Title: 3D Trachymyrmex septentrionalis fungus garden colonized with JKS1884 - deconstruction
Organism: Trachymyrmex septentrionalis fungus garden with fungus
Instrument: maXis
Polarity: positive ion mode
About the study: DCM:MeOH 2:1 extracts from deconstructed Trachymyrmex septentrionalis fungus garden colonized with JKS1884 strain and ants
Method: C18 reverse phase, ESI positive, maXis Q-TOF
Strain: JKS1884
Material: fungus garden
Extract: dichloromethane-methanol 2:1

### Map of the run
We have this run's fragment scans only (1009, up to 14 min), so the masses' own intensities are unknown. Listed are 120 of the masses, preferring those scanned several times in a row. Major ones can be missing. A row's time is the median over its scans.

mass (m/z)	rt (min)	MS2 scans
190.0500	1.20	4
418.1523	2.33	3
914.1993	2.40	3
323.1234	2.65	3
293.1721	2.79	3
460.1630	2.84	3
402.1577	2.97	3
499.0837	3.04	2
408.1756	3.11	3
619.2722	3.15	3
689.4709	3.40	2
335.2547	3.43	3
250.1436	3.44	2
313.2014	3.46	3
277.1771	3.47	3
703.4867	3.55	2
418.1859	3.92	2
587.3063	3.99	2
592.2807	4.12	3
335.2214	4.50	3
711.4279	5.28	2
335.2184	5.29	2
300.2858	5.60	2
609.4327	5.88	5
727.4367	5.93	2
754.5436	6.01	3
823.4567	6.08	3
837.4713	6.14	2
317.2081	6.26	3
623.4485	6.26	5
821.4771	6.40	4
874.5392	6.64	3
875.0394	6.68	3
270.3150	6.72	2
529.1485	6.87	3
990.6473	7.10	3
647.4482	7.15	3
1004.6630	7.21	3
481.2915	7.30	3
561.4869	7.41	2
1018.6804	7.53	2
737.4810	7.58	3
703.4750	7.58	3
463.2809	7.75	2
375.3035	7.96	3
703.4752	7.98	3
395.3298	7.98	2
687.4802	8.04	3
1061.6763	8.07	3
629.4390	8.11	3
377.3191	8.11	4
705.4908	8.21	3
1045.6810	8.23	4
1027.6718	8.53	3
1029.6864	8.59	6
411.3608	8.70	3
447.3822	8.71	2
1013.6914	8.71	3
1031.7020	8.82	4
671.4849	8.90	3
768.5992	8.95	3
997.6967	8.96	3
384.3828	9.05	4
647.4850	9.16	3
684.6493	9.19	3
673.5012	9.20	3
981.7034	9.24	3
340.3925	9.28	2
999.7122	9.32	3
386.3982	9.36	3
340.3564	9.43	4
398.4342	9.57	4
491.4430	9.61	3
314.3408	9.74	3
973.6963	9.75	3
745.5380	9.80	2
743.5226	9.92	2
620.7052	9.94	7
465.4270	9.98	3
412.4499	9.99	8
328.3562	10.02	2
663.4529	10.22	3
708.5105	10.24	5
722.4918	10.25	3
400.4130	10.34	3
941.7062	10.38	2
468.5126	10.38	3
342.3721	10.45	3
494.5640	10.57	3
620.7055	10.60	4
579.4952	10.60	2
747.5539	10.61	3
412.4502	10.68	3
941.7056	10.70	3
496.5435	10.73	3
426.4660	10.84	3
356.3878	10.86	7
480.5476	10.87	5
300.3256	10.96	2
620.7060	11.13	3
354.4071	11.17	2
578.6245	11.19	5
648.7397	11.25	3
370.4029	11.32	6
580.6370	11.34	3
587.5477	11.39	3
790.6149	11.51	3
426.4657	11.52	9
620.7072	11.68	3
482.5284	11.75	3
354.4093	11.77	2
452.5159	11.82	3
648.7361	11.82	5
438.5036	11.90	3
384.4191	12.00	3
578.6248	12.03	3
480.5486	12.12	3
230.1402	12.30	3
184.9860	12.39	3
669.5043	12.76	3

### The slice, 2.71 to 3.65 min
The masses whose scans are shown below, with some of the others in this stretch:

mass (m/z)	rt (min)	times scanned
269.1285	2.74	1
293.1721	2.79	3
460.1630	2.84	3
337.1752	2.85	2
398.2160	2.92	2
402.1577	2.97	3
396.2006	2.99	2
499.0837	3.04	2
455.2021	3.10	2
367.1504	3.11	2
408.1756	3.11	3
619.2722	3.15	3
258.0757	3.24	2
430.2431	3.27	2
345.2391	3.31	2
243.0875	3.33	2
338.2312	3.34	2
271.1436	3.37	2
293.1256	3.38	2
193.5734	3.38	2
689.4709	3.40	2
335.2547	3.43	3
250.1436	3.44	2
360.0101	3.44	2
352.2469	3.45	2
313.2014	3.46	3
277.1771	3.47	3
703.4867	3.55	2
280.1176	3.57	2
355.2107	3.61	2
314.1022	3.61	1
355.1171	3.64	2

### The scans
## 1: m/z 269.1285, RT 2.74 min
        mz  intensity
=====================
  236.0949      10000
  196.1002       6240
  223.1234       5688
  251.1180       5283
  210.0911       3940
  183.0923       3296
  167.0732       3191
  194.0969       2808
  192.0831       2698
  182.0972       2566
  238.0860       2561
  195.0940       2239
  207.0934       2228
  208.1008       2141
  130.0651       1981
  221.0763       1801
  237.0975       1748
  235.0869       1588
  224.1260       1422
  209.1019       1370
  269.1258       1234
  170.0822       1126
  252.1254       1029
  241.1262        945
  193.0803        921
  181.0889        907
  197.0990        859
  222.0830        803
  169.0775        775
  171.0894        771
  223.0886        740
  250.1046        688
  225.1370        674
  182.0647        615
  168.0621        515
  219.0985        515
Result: C16H17N2O2+; most likely C16H16N2O2 as [M+H]+. No structure assigned. Estimated probability 0.97.
Possible structures for C16H16N2O2 [M+H]+ (probability):
- Rugulovasine B, CNC1Cc2c[nH]c3cccc(c23)C12C=C(C)C(=O)O2 (29%)
- CC1=CC2(O)c3cccc4[nH]cc(c34)CC2N(C)C1=O (8%)
- none of these (63%)

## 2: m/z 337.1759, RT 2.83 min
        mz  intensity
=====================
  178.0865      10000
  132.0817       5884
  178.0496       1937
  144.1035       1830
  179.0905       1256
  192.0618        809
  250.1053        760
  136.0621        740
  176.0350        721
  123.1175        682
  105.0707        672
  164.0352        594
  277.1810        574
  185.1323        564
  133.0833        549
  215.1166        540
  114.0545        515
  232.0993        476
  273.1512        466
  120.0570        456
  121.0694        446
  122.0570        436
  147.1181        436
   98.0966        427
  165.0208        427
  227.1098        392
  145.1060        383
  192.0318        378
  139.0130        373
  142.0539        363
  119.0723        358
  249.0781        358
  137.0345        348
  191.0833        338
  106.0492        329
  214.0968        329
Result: C17H25N2O5+; most likely C17H24N2O5 as [M+H]+. No structure assigned. Estimated probability 0.94. Likely class: Carboxylic acids and derivatives.
Possible structures for C17H24N2O5 [M+H]+ (probability):
- CC(C)CC(NC(=O)C(Cc1ccccc1)NCC(=O)O)C(=O)O (49%)
- CC(C)CC(NC(=O)CNC(Cc1ccccc1)C(=O)O)C(=O)O (in silico) (5%)
- none of these (46%)

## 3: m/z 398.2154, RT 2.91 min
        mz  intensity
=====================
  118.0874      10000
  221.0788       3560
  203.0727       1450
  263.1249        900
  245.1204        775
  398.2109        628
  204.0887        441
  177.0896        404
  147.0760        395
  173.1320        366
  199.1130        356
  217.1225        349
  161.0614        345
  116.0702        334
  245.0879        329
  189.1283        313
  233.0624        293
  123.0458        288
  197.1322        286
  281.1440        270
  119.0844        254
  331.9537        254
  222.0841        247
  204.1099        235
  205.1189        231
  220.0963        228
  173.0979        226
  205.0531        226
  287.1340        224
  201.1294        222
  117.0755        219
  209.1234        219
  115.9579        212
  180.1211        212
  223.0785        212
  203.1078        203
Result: Tentative composition C20H32NO7+. This scan alone may not settle the call. Estimated probability 0.83.

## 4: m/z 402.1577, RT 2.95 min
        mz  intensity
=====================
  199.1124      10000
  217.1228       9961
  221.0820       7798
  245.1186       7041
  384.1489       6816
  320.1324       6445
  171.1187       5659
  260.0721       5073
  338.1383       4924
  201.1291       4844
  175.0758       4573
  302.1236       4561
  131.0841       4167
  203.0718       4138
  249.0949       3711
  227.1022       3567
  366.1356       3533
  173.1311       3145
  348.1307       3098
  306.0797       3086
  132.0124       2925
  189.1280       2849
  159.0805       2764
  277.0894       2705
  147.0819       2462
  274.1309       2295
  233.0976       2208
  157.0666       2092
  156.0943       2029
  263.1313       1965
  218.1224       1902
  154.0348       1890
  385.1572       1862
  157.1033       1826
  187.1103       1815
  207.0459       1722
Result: C18H28NO7S+; most likely C18H27NO7S as [M+H]+. No structure assigned. Estimated probability 0.92.

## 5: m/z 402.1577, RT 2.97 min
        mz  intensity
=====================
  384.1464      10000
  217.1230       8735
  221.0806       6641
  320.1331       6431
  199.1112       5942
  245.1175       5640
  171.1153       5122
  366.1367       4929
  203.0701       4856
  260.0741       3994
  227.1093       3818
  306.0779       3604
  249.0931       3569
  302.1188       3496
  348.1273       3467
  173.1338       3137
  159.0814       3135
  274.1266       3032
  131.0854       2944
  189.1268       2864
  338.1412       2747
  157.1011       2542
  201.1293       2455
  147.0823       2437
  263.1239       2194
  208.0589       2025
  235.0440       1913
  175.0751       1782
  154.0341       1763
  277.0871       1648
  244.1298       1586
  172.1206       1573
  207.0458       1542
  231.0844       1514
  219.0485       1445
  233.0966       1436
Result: Assigned product ions: 384.1464 C18H26NO6S+, 217.1230 C14H17O2+. C18H28NO7S+; most likely C18H27NO7S as [M+H]+. No structure assigned. Estimated probability 0.93.

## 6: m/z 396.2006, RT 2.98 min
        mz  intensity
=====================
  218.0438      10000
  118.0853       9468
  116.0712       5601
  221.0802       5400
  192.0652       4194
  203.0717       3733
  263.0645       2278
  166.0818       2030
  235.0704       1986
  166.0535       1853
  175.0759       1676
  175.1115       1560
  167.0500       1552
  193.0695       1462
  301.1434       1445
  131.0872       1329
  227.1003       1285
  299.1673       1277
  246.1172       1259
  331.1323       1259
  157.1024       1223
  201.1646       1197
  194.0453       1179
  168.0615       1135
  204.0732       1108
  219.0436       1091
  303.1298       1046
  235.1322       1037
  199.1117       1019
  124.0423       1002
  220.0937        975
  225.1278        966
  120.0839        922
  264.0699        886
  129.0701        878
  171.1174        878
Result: Tentative composition C20H30NO7+.

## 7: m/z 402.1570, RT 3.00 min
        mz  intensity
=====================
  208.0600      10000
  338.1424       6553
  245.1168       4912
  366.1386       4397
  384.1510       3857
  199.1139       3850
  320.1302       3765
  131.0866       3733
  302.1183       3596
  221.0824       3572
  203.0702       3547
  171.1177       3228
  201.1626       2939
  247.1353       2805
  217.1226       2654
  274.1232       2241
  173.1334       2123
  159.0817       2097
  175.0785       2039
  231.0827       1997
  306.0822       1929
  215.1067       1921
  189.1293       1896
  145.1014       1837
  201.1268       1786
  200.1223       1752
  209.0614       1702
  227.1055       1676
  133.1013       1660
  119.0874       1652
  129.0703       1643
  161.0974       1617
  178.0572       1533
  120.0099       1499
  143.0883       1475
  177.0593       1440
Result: C18H28NO7S+; most likely C18H27NO7S as [M+H]+. No structure assigned. Estimated probability 0.94.

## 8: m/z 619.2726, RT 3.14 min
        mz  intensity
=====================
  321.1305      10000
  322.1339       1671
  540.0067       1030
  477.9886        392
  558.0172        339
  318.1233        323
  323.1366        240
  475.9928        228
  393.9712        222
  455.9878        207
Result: The ion is C30H44NaO12+. Estimated probability 0.91.

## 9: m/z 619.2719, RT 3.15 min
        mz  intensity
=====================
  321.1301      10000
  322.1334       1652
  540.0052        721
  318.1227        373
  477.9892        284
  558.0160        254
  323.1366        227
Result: The ion is C30H44NaO12+. Estimated probability 0.91.

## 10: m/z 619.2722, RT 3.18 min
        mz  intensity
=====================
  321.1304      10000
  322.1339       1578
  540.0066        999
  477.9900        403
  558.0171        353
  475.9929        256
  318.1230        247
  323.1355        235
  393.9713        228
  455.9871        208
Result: The ion is C30H44NaO12+. Estimated probability 0.91.

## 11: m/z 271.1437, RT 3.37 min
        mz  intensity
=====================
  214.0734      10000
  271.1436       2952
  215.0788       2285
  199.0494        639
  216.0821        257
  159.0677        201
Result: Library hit: Quinolactacin A; C16H18N2O2; [M+H]+; CCC(C)C1NC(=O)c2c1n(C)c1ccccc1c2=O. Belongs to Quinolines and derivatives.

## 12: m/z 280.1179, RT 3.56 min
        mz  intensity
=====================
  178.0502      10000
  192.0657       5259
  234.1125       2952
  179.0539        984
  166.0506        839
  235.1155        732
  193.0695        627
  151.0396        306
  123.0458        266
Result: Fragments: 234.1125 C13H16NO3+, 192.0657 C10H10NO3+, 178.0502 C9H8NO3+, 166.0506 C8H8NO3+. The ion is C14H18NO5+. Estimated probability 1.00. Likely class: Carboxylic acids and derivatives.

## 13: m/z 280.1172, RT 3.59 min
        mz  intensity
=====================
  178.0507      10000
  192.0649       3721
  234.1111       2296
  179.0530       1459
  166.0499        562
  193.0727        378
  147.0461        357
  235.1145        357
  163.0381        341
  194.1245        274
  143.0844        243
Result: The ion is C14H18NO5+. This scan alone may not settle the call. Estimated probability 0.96.

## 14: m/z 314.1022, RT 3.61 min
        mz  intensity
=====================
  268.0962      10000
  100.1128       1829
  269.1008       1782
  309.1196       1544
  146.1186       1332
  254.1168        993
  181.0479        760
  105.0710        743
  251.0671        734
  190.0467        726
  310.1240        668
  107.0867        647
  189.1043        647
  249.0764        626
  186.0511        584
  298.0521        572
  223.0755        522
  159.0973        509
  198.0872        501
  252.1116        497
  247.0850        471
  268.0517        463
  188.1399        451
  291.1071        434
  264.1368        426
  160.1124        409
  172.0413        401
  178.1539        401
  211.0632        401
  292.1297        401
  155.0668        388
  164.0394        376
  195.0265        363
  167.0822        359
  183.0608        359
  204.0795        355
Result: C17H16NO5+; most likely C17H15NO5 as [M+H]+. No structure assigned. Estimated probability 0.94. Likely class: Carboxylic acids and derivatives.
Possible structures for C17H15NO5 [M+H]+ (probability):
- O=C(O)C(Cc1ccccc1)N1Cc2c(O)cc(O)cc2C1=O (in silico) (19%)
- none of these (81%)

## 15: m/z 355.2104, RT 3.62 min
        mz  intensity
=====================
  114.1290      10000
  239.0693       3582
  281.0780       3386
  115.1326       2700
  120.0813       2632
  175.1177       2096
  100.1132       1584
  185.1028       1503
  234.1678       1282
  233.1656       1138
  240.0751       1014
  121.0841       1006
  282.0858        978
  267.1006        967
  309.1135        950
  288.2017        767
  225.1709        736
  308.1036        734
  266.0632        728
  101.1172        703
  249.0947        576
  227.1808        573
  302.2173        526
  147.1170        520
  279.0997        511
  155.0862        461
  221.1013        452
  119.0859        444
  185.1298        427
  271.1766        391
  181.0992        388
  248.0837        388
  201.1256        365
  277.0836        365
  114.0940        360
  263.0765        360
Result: Small ions: 147.1170 C11H15+, 120.0813 C8H10N+. No formula scored well. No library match.

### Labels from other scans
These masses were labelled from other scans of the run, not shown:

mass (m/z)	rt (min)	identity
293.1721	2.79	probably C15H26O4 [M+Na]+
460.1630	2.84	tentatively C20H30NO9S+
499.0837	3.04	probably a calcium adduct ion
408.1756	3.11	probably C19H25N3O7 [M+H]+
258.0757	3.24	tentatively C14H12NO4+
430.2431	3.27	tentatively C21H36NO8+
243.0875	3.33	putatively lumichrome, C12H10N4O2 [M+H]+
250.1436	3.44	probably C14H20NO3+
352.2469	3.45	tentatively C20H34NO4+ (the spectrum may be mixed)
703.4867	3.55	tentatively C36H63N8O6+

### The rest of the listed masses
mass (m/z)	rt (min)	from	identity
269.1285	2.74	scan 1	probably C16H16N2O2 [M+H]+
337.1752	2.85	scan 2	probably C17H24N2O5 [M+H]+
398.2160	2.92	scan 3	tentatively C20H32NO7+
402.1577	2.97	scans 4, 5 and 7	probably C18H27NO7S [M+H]+
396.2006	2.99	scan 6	tentatively C20H30NO7+
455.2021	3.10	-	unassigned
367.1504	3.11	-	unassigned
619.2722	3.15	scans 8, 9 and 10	C30H44NaO12+
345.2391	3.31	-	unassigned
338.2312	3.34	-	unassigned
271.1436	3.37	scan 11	putatively Quinolactacin A, C16H18N2O2 [M+H]+
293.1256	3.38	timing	probably [M+Na]+ of the molecule that gives 271.1436 (putatively Quinolactacin A)
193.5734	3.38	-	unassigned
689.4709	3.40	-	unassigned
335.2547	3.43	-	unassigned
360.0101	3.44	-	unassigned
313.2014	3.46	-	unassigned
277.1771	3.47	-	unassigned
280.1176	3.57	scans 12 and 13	C14H18NO5+
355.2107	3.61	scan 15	unassigned
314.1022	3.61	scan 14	probably C17H15NO5 [M+H]+
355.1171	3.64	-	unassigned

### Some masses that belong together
- At 3.37 min, 2 masses probably come from one molecule, putatively Quinolactacin A (C16H18N2O2): 271.1436 [M+H]+ and 293.1256 [M+Na]+.